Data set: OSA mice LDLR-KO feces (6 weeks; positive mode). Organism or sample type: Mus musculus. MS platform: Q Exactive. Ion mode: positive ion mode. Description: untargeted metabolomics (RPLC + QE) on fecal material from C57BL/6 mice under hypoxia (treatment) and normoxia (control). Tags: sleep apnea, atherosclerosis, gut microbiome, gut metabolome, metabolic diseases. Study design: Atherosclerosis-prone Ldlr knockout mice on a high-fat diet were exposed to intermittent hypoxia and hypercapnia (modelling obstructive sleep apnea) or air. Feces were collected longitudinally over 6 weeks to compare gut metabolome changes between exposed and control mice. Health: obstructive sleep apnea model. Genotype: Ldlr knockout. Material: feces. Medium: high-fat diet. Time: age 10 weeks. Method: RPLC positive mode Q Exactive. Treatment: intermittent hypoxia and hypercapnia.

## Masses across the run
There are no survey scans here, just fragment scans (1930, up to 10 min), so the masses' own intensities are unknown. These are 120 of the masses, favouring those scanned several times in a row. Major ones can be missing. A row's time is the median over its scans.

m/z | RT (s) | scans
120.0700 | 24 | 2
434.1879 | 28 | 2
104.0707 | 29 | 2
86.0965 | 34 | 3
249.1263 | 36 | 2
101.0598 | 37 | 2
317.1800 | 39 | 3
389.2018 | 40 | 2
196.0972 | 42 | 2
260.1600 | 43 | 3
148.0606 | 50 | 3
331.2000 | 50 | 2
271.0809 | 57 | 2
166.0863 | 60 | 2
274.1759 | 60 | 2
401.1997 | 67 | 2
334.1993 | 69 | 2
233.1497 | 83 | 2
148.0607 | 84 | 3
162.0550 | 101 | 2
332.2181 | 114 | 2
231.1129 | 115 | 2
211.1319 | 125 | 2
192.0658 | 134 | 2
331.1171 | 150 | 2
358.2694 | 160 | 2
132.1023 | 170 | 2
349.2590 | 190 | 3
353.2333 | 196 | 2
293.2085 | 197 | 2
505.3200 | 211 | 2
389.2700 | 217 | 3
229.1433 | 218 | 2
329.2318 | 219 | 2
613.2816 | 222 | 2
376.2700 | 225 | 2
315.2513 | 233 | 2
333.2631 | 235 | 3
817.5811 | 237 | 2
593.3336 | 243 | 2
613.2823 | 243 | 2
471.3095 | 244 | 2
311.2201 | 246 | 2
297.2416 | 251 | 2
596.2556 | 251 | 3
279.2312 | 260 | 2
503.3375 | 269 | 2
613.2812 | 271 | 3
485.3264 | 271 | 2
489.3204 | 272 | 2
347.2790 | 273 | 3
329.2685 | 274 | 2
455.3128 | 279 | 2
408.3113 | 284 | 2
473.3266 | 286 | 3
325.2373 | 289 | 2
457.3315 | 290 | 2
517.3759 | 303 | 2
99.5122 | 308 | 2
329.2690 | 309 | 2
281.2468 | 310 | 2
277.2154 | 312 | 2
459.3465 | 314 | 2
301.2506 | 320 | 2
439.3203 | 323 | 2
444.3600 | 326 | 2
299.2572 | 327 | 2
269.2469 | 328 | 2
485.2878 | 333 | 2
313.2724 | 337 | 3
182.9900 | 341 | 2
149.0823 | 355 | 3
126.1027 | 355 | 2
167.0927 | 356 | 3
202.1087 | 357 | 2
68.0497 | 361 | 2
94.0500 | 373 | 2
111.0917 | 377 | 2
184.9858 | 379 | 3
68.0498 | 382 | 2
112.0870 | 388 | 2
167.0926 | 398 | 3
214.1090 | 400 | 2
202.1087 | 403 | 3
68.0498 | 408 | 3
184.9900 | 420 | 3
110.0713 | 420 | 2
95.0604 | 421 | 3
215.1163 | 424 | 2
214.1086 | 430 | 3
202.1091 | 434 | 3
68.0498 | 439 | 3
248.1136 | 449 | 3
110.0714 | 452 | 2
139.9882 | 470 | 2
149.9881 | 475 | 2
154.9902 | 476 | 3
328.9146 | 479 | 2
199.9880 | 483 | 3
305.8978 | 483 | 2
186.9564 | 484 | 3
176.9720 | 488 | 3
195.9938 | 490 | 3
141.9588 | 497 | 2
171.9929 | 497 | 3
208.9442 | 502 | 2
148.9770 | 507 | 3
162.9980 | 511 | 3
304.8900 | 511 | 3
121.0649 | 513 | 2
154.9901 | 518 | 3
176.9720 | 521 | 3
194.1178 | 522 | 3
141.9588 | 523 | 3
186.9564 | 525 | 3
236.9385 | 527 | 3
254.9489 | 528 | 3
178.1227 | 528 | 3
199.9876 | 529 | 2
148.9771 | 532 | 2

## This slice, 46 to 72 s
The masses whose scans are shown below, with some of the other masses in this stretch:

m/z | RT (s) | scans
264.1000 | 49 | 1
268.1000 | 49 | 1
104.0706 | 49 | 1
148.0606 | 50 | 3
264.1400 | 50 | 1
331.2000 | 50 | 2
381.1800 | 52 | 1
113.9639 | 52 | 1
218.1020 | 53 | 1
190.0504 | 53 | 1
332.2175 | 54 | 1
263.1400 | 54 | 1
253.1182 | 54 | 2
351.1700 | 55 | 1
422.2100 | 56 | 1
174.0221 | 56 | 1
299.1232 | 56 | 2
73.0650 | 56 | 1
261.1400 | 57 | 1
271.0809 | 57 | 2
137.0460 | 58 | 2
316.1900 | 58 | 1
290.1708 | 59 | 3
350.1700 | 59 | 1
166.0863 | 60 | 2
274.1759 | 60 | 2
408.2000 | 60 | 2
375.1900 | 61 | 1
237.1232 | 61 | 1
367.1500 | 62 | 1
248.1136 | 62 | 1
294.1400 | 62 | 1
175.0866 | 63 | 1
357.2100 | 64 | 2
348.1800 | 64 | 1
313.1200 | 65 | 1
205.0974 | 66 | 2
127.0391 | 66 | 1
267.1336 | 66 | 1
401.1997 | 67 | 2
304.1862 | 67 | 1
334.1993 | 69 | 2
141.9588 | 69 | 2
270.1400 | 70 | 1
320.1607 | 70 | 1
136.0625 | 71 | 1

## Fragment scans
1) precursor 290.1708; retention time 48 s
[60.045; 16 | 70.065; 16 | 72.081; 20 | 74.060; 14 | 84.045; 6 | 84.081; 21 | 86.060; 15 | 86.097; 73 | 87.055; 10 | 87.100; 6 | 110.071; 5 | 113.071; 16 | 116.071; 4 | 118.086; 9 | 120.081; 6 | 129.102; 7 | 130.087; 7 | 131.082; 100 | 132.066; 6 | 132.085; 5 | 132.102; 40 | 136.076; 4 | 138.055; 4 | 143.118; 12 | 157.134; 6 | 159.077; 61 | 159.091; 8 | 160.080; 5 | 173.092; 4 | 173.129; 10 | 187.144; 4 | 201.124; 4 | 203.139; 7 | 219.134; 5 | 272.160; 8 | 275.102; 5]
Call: Likely formula C12H23N3O5 ([M+H]+, ion C12H24N3O5+). Confidence 0.95. Class: Carboxylic acids and derivatives.
Ranked candidates for C12H23N3O5 [M+H]+: 0.14 Gly-Thr-Leu, CC(C)CC(NC(=O)C(NC(=O)CN)C(C)O)C(=O)O; 0.03 Gly-Thr-Ile, CCC(C)C(NC(=O)C(NC(=O)CN)C(C)O)C(=O)O; 0.83 other
Assigned peaks: m/z 60.045 C2H6NO+; m/z 70.065 C4H8N+; m/z 72.081 C4H10N+; m/z 74.060 C3H8NO+; m/z 84.045 C4H6NO+; m/z 84.081 C5H10N+; m/z 86.060 C4H8NO+; m/z 86.097 C5H12N+; m/z 87.055 C3H7N2O+; m/z 110.071 C5H8N3+ loss of C7H16O5; m/z 113.071 C5H9N2O+ loss of C7H15NO4; m/z 116.071 C5H10NO2+ loss of C7H14N2O3; m/z 118.086 C5H12NO2+ loss of C7H12N2O3; m/z 120.081 C8H10N+; m/z 129.102 C6H13N2O+ loss of C6H11NO4; m/z 130.087 C6H12NO2+ loss of C6H12N2O3; m/z 131.082 C5H11N2O2+ loss of C7H13NO3; m/z 132.066 C5H10NO3+ loss of C7H14N2O2; m/z 132.102 C6H14NO2+ loss of C6H10N2O3; m/z 136.076 C8H10NO+; m/z 138.055 C7H8NO2+; m/z 143.118 C7H15N2O+ loss of C5H9NO4; m/z 157.134 C8H17N2O+ loss of C4H7NO4; m/z 159.077 C6H11N2O3+ loss of C6H13NO2; m/z 159.091 C10H11N2+; m/z 173.092 C7H13N2O3+ loss of C5H11NO2; m/z 173.129 C8H17N2O2+ loss of C4H7NO3; m/z 201.124 C9H17N2O3+ loss of C3H7NO2; m/z 203.139 C9H19N2O3+ loss of C3H5NO2; m/z 219.134 C9H19N2O4+ loss of C3H5NO; m/z 272.160 C12H22N3O4+ loss of H2O

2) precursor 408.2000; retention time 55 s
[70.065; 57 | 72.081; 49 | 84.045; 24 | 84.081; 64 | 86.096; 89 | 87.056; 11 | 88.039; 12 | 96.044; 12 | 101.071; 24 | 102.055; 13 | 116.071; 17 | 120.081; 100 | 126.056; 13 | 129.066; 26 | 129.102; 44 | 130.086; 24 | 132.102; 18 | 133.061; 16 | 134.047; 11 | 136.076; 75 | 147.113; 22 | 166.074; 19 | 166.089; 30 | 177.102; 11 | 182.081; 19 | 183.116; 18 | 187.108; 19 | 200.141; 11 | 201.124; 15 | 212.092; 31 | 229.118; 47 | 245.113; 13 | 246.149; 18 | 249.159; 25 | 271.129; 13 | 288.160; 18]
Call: Tentative composition C16H30N3O9+. Confidence 0.52.
Assigned peaks: m/z 70.065 C4H8N+; m/z 72.081 C4H10N+; m/z 84.045 C4H6NO+; m/z 84.081 C5H10N+; m/z 86.096 C5H12N+; m/z 87.056 C3H7N2O+; m/z 88.039 C3H6NO2+; m/z 96.044 C5H6NO+; m/z 101.071 C4H9N2O+; m/z 102.055 C4H8NO2+; m/z 116.071 C5H10NO2+; m/z 120.081 C8H10N+; m/z 126.056 C6H8NO2+; m/z 129.066 C5H9N2O2+; m/z 129.102 C6H13N2O+; m/z 130.086 C6H12NO2+; m/z 132.102 C6H14NO2+; m/z 133.061 C4H9N2O3+; m/z 134.047 C7H6N2O+•; m/z 136.076 C8H10NO+; m/z 147.113 C6H15N2O2+; m/z 166.074 C8H10N2O2+•; m/z 177.102 C10H13N2O+; m/z 182.081 C9H12NO3+; m/z 183.116 C14H15+; m/z 187.108 C8H15N2O3+; m/z 200.141 C9H18N3O2+; m/z 201.124 C9H17N2O3+; m/z 212.092 C10H14NO4+ loss of C6H16N2O5; m/z 229.118 C10H17N2O4+ loss of C6H13NO5; m/z 245.113 C10H17N2O5+ loss of C6H13NO4; m/z 246.149 C15H20NO2+; m/z 249.159 C14H21N2O2+; m/z 271.129 C12H19N2O5+ loss of C4H11NO4

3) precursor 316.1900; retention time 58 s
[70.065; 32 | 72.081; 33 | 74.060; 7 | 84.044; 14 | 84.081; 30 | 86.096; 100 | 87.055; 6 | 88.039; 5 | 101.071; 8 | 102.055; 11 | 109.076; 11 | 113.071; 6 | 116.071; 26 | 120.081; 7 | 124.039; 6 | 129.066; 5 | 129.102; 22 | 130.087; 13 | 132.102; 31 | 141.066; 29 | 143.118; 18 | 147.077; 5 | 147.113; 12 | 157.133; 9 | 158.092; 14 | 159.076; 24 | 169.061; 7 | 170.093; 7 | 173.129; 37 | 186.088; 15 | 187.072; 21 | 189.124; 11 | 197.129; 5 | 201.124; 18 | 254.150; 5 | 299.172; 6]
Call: By mass alone: 120.081 C8H10N+, 116.071 C5H10NO2+, 113.071 C5H9N2O+, 109.076 C6H9N2+, 102.055 C4H8NO2+, 101.071 C4H9N2O+, 88.039 C3H6NO2+, 87.055 C3H7N2O+, 86.096 C5H12N+, 84.081 C5H10N+, 84.044 C4H6NO+, 74.060 C3H8NO+, 72.081 C4H10N+, 70.065 C4H8N+. Commonly read as 86.096 (leucine or isoleucine immonium), 84.081 (lysine or pipecolate immonium), 70.065 (proline immonium), though other structures fit.

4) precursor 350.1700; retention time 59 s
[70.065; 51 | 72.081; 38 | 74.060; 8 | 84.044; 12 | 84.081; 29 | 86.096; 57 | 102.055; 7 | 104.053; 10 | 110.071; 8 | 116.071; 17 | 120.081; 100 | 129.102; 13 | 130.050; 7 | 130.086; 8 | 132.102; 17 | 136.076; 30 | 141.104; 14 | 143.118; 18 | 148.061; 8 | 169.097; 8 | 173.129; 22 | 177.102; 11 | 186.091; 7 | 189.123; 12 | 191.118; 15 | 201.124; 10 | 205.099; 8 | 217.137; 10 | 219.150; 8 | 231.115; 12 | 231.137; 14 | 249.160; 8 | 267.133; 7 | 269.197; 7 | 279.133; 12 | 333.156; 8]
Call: Tentative composition C15H25N3NaO5+. Another ion of the same compound would help confirm this. Confidence 0.52.
Assigned peaks: m/z 70.065 C4H8N+; m/z 72.081 C4H10N+; m/z 74.060 C3H8NO+; m/z 84.044 C4H6NO+; m/z 84.081 C5H10N+; m/z 86.096 C5H12N+; m/z 102.055 C4H8NO2+; m/z 110.071 C5H8N3+; m/z 116.071 C5H10NO2+; m/z 120.081 C8H10N+; m/z 129.102 C6H13N2O+; m/z 130.050 C5H8NO3+; m/z 130.086 C6H12NO2+; m/z 132.102 C6H14NO2+; m/z 136.076 C8H10NO+; m/z 143.118 C7H15N2O+; m/z 148.061 C5H10NO4+; m/z 169.097 C8H13N2O2+ loss of C7H12NNaO3; m/z 173.129 C8H17N2O2+ loss of C7H8NNaO3; m/z 177.102 C10H13N2O+ loss of C5H12NNaO4; m/z 186.091 C12H12NO+; m/z 189.123 C8H17N2O3+ loss of C7H8NNaO2; m/z 191.118 C11H15N2O+ loss of C4H10NNaO4; m/z 201.124 C9H17N2O3+ loss of C6H8NNaO2; m/z 219.150 C13H19N2O+ loss of C2H6NNaO4; m/z 249.160 C14H21N2O2+ loss of CH4NNaO3

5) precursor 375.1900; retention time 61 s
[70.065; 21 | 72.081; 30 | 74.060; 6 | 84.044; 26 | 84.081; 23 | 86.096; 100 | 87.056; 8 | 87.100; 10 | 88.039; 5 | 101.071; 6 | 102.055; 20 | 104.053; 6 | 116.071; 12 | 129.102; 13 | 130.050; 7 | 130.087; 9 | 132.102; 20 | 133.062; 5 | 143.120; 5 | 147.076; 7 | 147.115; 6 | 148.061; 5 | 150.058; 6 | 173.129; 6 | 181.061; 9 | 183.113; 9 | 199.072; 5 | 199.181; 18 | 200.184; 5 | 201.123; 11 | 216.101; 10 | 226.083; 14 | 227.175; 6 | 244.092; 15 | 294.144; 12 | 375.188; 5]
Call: [M+H]+ of C15H26N4O7; a weak lead is Glu-Asn-Ile, CCC(C)C(NC(=O)C(CC(N)=O)NC(=O)C(N)CCC(=O)O)C(=O)O or something close to it. Confidence 0.50.
Assigned peaks: m/z 70.065 C4H8N+; m/z 72.081 C4H10N+; m/z 74.060 C3H8NO+; m/z 84.044 C4H6NO+; m/z 84.081 C5H10N+; m/z 86.096 C5H12N+; m/z 87.056 C3H7N2O+; m/z 88.039 C3H6NO2+; m/z 101.071 C4H9N2O+; m/z 102.055 C4H8NO2+; m/z 116.071 C5H10NO2+; m/z 129.102 C6H13N2O+; m/z 130.050 C5H8NO3+; m/z 130.087 C6H12NO2+; m/z 132.102 C6H14NO2+; m/z 147.076 C5H11N2O3+; m/z 148.061 C5H10NO4+; m/z 173.129 C8H17N2O2+; m/z 181.061 C8H9N2O3+ loss of C7H18N2O4; m/z 183.113 C9H15N2O2+ loss of C6H12N2O5; m/z 199.072 C8H11N2O4+ loss of C7H16N2O3; m/z 199.181 C11H23N2O+ loss of C4H4N2O6; m/z 201.123 C9H17N2O3+ loss of C6H10N2O4; m/z 216.101 C13H14NO2+; m/z 226.083 C9H12N3O4+ loss of C6H15NO3; m/z 227.175 C12H23N2O2+ loss of C3H4N2O5; m/z 244.092 C9H14N3O5+ loss of C6H13NO2; m/z 294.144 C14H20N3O4+; m/z 375.188 C15H27N4O7+ (precursor)

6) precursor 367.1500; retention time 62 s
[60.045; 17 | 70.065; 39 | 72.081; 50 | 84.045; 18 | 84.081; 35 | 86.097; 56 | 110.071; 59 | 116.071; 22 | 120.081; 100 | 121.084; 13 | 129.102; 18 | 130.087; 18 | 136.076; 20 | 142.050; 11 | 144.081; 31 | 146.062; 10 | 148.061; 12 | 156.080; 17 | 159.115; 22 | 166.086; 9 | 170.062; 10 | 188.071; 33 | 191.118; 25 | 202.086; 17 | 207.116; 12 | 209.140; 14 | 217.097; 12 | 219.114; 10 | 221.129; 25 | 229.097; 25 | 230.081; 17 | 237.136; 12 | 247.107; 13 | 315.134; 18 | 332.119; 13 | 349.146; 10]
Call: Likely formula C17H22N2O7 ([M+H]+, ion C17H23N2O7+). This scan alone may not settle the call. Confidence 0.89.
Ranked candidates for C17H22N2O7 [M+H]+: 0.07 1-beta-D-Glucopyranosyl-L-tryptophan, NC(Cc1cn(C2OC(CO)C(O)C(O)C2O)c2ccccc12)C(=O)O; 0.05 Tryptophan 2-C-mannoside, NC(Cc1c(C2OC(CO)C(O)C(O)C2O)[nH]c2ccccc12)C(=O)O; 0.88 other
Assigned peaks: m/z 60.045 C2H6NO+; m/z 70.065 C4H8N+; m/z 72.081 C4H10N+; m/z 84.045 C4H6NO+; m/z 84.081 C5H10N+; m/z 86.097 C5H12N+; m/z 116.071 C5H10NO2+; m/z 120.081 C8H10N+; m/z 129.102 C6H13N2O+; m/z 130.087 C6H12NO2+; m/z 136.076 C8H10NO+; m/z 142.050 C6H8NO3+; m/z 144.081 C10H10N+; m/z 148.061 C5H10NO4+; m/z 156.080 C11H10N+; m/z 166.086 C9H12NO2+; m/z 188.071 C11H10NO2+ loss of C6H13NO5; m/z 191.118 C11H15N2O+ loss of C6H8O6; m/z 202.086 C12H12NO2+ loss of C5H11NO5; m/z 207.116 C16H15+; m/z 209.140 C12H19NO2+•; m/z 217.097 C12H13N2O2+ loss of C5H10O5; m/z 219.114 C12H15N2O2+ loss of C5H8O5; m/z 221.129 C12H17N2O2+ loss of C5H6O5; m/z 229.097 C13H13N2O2+ loss of C4H10O5; m/z 230.081 C13H12NO3+ loss of C4H11NO4; m/z 237.136 C13H19NO3+•; m/z 247.107 C13H15N2O3+ loss of C4H8O4

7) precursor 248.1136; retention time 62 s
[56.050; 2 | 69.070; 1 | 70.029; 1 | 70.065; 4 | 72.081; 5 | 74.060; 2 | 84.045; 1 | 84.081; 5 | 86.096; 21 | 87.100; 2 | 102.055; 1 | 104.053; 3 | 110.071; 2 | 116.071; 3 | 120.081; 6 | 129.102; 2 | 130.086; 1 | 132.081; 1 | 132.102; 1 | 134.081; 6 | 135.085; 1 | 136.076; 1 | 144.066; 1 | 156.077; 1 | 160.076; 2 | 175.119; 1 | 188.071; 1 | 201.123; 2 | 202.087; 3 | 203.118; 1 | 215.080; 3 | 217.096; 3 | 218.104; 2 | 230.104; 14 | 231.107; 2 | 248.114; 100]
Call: Likely formula C11H13N5O2 ([M+H]+, ion C11H14N5O2+). Confidence 0.73.
Assigned peaks: m/z 56.050 C3H6N+ loss of C8H8N4O2; m/z 69.070 C5H9+ loss of C6H5N5O2; m/z 70.029 C3H4NO+ loss of C8H10N4O; m/z 70.065 C4H8N+ loss of C7H6N4O2; m/z 72.081 C4H10N+ loss of C7H4N4O2; m/z 74.060 C3H8NO+ loss of C8H6N4O; m/z 84.045 C4H6NO+ loss of C7H8N4O; m/z 84.081 C5H10N+ loss of C6H4N4O2; m/z 102.055 C4H8NO2+ loss of C7H6N4; m/z 110.071 C5H8N3+ loss of C6H6N2O2; m/z 116.071 C5H10NO2+ loss of C6H4N4; m/z 120.081 C8H10N+ loss of C3H4N4O2; m/z 132.081 C9H10N+ loss of C2H4N4O2; m/z 136.076 C8H10NO+ loss of C3H4N4O; m/z 156.077 C6H10N3O2+ loss of C5H4N2; m/z 215.080 C10H9N5O+•; m/z 217.096 C10H11N5O+•; m/z 218.104 C10H12N5O+ loss of CH2O; m/z 230.104 C11H12N5O+ loss of H2O; m/z 248.114 C11H14N5O2+ (precursor)

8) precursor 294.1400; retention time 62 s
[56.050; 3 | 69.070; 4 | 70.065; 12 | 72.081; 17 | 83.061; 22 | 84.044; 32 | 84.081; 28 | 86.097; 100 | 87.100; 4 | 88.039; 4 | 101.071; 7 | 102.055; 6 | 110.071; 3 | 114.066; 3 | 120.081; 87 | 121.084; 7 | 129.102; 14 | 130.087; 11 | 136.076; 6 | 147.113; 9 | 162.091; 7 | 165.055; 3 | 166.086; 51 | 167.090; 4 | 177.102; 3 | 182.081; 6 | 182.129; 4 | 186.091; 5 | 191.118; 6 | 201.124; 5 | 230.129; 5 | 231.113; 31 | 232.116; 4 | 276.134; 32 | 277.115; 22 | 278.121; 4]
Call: Ranked ion formulas (unconfirmed): C12H21N3NaO4+ 0.15; C9H20N5O6+ 0.08. Precursor loses NH3 to 277.115. By mass alone: 101.071 C4H9N2O+, 86.097 C5H12N+, 84.081 C5H10N+, 84.044 C4H6NO+, 83.061 C4H7N2+, 72.081 C4H10N+, 70.065 C4H8N+. Commonly read as 86.097 (leucine or isoleucine immonium), 84.081 (lysine or pipecolate immonium), 84.044 (glutamate or glutamine fragment), though other structures fit.

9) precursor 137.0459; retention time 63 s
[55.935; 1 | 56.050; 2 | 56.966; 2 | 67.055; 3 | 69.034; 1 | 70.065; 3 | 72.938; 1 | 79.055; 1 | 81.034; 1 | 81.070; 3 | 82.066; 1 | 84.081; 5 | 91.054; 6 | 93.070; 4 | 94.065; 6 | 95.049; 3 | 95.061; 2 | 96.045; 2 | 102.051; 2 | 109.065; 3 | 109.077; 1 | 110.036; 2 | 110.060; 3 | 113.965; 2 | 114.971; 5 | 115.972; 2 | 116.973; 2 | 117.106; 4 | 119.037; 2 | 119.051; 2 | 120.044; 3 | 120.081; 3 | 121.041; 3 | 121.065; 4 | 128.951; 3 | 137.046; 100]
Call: Tentative composition C5H5N4O+. This scan alone may not settle the call.

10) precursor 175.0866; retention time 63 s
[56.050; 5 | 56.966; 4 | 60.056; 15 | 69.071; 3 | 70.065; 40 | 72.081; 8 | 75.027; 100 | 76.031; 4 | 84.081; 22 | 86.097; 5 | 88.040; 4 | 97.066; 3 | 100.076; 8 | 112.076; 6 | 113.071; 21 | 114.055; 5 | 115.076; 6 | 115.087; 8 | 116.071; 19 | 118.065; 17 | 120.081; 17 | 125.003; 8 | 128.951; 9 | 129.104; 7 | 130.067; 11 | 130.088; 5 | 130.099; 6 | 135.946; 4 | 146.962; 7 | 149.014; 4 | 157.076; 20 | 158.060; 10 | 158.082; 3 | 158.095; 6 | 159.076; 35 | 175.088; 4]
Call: Tentative composition C10H11N2O+.

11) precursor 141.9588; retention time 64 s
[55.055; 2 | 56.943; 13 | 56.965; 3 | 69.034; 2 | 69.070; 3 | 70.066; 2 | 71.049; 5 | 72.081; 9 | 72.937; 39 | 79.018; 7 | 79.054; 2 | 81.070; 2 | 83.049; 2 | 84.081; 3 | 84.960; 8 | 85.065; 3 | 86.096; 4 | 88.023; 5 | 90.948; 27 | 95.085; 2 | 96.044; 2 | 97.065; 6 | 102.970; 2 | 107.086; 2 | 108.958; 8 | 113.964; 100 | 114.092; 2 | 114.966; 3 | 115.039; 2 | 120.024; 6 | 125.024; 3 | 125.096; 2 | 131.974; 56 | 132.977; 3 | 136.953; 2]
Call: Reads as inorganic or metal-containing ion. Confidence 0.80.

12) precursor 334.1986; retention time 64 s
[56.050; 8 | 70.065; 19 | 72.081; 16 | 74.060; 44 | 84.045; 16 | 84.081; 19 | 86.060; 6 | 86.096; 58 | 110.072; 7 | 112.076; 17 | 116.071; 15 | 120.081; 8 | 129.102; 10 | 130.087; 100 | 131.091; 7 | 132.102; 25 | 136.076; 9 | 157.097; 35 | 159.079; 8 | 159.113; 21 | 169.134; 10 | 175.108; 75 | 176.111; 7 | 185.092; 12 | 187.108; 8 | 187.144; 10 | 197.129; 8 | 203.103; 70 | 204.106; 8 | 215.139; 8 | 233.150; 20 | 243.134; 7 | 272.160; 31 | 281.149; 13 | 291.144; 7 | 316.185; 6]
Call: [M+H]+ of C14H27N3O6; a weak lead is Thr-Thr-Leu, CC(C)CC(NC(=O)C(NC(=O)C(N)C(C)O)C(C)O)C(=O)O or something close to it. Confidence 0.51. Class: Polypeptides.
Ranked candidates for C14H27N3O6 [M+H]+: 0.15 Thr-Thr-Leu, CC(C)CC(NC(=O)C(NC(=O)C(N)C(C)O)C(C)O)C(=O)O; 0.11 Thr-Thr-Ile, CCC(C)C(NC(=O)C(NC(=O)C(N)C(C)O)C(C)O)C(=O)O; 0.74 other
Assigned peaks: m/z 56.050 C3H6N+; m/z 70.065 C4H8N+; m/z 72.081 C4H10N+; m/z 74.060 C3H8NO+; m/z 84.045 C4H6NO+; m/z 84.081 C5H10N+; m/z 86.060 C4H8NO+; m/z 86.096 C5H12N+; m/z 110.072 C5H8N3+; m/z 112.076 C6H10NO+; m/z 116.071 C5H10NO2+; m/z 120.081 C8H10N+; m/z 129.102 C6H13N2O+; m/z 130.087 C6H12NO2+; m/z 132.102 C6H14NO2+; m/z 136.076 C8H10NO+; m/z 157.097 C7H13N2O2+ loss of C7H15NO4; m/z 159.113 C7H15N2O2+ loss of C7H13NO4; m/z 169.134 C9H17N2O+ loss of C5H11NO5; m/z 175.108 C7H15N2O3+ loss of C7H13NO3; m/z 185.092 C8H13N2O3+ loss of C6H15NO3; m/z 187.108 C8H15N2O3+ loss of C6H13NO3; m/z 187.144 C9H19N2O2+ loss of C5H9NO4; m/z 197.129 C10H17N2O2+ loss of C4H11NO4; m/z 203.103 C8H15N2O4+ loss of C6H13NO2; m/z 215.139 C10H19N2O3+ loss of C4H9NO3; m/z 233.150 C10H21N2O4+ loss of C4H7NO2; m/z 243.134 C11H19N2O4+ loss of C3H9NO2; m/z 272.160 C12H22N3O4+ loss of C2H6O2; m/z 281.149 C14H21N2O4+ loss of 2 H2O + NH3; m/z 316.185 C14H26N3O5+ loss of H2O

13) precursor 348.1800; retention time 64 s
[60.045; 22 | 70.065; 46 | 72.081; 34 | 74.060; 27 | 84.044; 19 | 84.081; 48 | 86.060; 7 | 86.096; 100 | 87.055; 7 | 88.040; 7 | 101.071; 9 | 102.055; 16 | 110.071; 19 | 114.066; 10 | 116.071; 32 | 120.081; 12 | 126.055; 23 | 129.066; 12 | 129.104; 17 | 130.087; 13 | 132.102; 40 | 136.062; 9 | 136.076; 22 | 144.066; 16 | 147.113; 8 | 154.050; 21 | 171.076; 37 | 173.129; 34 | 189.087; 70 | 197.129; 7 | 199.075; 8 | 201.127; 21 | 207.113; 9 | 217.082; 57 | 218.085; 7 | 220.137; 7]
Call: By mass alone: 144.066 C6H10NO3+, 120.081 C8H10N+, 116.071 C5H10NO2+, 102.055 C4H8NO2+, 101.071 C4H9N2O+, 88.040 C3H6NO2+, 87.055 C3H7N2O+, 86.096 C5H12N+, 86.060 C4H8NO+, 84.081 C5H10N+, 84.044 C4H6NO+, 74.060 C3H8NO+, 72.081 C4H10N+, 70.065 C4H8N+, 60.045 C2H6NO+. Commonly read as 86.096 (leucine or isoleucine immonium), 84.081 (lysine or pipecolate immonium), 84.044 (glutamate or glutamine fragment), though other structures fit.

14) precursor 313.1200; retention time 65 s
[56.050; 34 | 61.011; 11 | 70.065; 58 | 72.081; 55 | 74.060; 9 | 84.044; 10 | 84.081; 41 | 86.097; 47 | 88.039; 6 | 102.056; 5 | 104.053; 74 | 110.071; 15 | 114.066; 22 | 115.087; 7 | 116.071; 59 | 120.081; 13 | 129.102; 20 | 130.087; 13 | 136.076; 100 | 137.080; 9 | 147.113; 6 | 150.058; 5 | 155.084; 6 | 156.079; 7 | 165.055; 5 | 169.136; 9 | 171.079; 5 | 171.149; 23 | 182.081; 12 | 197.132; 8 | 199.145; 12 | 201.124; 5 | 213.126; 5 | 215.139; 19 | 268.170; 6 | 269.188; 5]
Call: [M+H]+ of C14H20N2O4S; probably Methionyl-tyrosine, CSCCC(N)C(=O)NC(Cc1ccc(O)cc1)C(=O)O or a near isomer. Confidence 0.74. Class: Carboxylic acids and derivatives.
Assigned peaks: m/z 56.050 C3H6N+; m/z 61.011 C2H5S+; m/z 70.065 C4H8N+; m/z 72.081 C4H10N+; m/z 74.060 C3H8NO+; m/z 84.044 C4H6NO+; m/z 84.081 C5H10N+; m/z 86.097 C5H12N+; m/z 88.039 C3H6NO2+; m/z 102.056 C4H8NO2+; m/z 104.053 C4H10NS+; m/z 115.087 C5H11N2O+ loss of C9H10O3S; m/z 116.071 C5H10NO2+ loss of C9H11NO2S; m/z 120.081 C8H10N+ loss of C6H11NO4S; m/z 129.102 C6H13N2O+ loss of C8H8O3S; m/z 130.087 C6H12NO2+ loss of C8H9NO2S; m/z 136.076 C8H10NO+ loss of C6H11NO3S; m/z 147.113 C6H15N2O2+ loss of C8H6O2S; m/z 150.058 C5H12NO2S+ loss of C9H9NO2; m/z 165.055 C9H9O3+ loss of C5H12N2OS; m/z 182.081 C9H12NO3+ loss of C5H9NOS; m/z 199.145 C10H19N2O2+ loss of C4H2O2S; m/z 201.124 C9H17N2O3+ loss of C5H4OS; m/z 215.139 C10H19N2O3+ loss of C4H2OS

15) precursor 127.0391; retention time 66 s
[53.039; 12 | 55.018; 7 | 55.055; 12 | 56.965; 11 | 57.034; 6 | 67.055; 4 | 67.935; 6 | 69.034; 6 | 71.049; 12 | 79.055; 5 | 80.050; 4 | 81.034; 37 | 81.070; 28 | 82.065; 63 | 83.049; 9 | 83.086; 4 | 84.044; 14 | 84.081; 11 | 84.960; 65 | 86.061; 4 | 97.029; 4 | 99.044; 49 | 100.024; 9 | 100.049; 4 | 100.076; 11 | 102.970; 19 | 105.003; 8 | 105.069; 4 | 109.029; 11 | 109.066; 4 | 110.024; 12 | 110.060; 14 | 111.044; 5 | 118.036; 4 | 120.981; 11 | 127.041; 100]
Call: Precursor loses H2O to 109.029, CO to 99.044, CH2O2 to 81.034, C2H2O3 to 53.039. By mass alone: 97.029 C5H5O2+, 79.055 C6H7+, 69.034 C4H5O+, 67.055 C5H7+, 57.034 C3H5O+, 55.055 C4H7+, 55.018 C3H3O+, 53.039 C4H5+.

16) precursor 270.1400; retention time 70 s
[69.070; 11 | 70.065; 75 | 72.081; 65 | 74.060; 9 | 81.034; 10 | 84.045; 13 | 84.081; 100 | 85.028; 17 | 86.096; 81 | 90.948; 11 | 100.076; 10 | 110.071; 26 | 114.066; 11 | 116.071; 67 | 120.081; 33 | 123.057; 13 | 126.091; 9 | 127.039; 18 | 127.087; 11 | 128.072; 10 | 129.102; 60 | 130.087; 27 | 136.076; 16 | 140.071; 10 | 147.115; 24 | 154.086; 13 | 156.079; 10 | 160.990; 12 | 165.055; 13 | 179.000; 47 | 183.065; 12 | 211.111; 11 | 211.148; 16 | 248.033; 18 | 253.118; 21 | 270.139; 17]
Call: By mass alone: 70.065 C4H8N+, 69.070 C5H9+. Commonly read as 70.065 (proline immonium), though other structures fit.

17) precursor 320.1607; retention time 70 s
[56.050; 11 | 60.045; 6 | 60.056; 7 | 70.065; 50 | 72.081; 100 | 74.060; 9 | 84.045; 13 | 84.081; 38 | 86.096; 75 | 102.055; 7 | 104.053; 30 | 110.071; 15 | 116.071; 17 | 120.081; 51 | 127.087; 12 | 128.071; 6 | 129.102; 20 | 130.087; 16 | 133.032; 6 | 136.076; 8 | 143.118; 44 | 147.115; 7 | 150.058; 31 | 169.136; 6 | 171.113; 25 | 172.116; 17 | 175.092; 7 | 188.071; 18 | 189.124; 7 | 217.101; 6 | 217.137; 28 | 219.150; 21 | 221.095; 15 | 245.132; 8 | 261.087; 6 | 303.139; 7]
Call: Tentative composition C16H22N3O4+. Another ion of the same compound would help confirm this. Confidence 0.55.
Assigned peaks: m/z 56.050 C3H6N+; m/z 60.045 C2H6NO+; m/z 70.065 C4H8N+; m/z 72.081 C4H10N+; m/z 74.060 C3H8NO+; m/z 84.045 C4H6NO+; m/z 84.081 C5H10N+; m/z 86.096 C5H12N+; m/z 102.055 C4H8NO2+; m/z 110.071 C5H8N3+; m/z 116.071 C5H10NO2+; m/z 120.081 C8H10N+; m/z 127.087 C6H11N2O+ loss of C10H11NO3; m/z 128.071 C6H10NO2+ loss of C10H12N2O2; m/z 129.102 C6H13N2O+ loss of C10H9NO3; m/z 130.087 C6H12NO2+ loss of C10H10N2O2; m/z 136.076 C8H10NO+ loss of C8H12N2O3; m/z 143.118 C7H15N2O+ loss of C9H7NO3; m/z 171.113 C8H15N2O2+ loss of C8H7NO2; m/z 188.071 C11H10NO2+ loss of C5H12N2O2; m/z 189.124 C8H17N2O3+ loss of C8H5NO; m/z 219.150 C13H19N2O+ loss of C3H3NO3; m/z 221.095 C14H11N3+•; m/z 261.087 C13H13N2O4+ loss of C3H9N

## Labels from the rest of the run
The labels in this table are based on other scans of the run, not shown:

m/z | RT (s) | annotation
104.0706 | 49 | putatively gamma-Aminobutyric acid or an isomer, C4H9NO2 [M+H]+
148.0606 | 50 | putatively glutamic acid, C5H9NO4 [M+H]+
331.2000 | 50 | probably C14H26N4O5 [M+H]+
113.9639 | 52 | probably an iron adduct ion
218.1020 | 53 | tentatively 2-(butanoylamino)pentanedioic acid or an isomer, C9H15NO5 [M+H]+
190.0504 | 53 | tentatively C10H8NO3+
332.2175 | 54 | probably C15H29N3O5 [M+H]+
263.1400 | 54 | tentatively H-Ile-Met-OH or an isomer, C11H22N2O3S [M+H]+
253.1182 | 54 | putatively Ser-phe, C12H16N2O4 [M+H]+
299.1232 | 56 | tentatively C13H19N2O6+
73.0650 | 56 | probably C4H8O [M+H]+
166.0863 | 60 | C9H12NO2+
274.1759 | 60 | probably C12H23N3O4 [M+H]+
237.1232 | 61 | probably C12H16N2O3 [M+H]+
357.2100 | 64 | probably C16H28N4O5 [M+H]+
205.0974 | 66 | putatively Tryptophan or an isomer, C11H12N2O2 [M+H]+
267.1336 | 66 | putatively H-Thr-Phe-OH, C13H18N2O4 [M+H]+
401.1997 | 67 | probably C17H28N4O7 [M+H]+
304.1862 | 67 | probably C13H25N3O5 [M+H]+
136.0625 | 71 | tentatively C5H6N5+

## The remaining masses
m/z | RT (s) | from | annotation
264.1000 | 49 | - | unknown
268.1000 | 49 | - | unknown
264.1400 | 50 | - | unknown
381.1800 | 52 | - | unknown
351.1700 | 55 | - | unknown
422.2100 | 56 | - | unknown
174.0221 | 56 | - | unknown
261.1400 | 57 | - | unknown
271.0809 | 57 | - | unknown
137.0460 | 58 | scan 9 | tentatively C5H5N4O+
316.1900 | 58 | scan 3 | unknown
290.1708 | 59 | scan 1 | probably C12H23N3O5 [M+H]+
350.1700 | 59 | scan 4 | tentatively C15H25N3NaO5+
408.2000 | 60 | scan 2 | tentatively C16H30N3O9+
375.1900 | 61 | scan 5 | tentatively Glu-Asn-Ile or an isomer, C15H26N4O7 [M+H]+
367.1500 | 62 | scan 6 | probably C17H22N2O7 [M+H]+
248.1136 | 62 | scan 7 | probably C11H13N5O2 [M+H]+
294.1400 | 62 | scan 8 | unknown
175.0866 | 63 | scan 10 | tentatively C10H11N2O+
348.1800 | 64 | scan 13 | unknown
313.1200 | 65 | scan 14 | likely Methionyl-tyrosine or an isomer, C14H20N2O4S [M+H]+
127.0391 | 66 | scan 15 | unknown
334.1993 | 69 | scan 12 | tentatively Thr-Thr-Leu or an isomer, C14H27N3O6 [M+H]+
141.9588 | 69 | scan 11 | probably an inorganic or metal-containing ion
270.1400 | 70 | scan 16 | unknown
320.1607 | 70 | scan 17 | tentatively C16H22N3O4+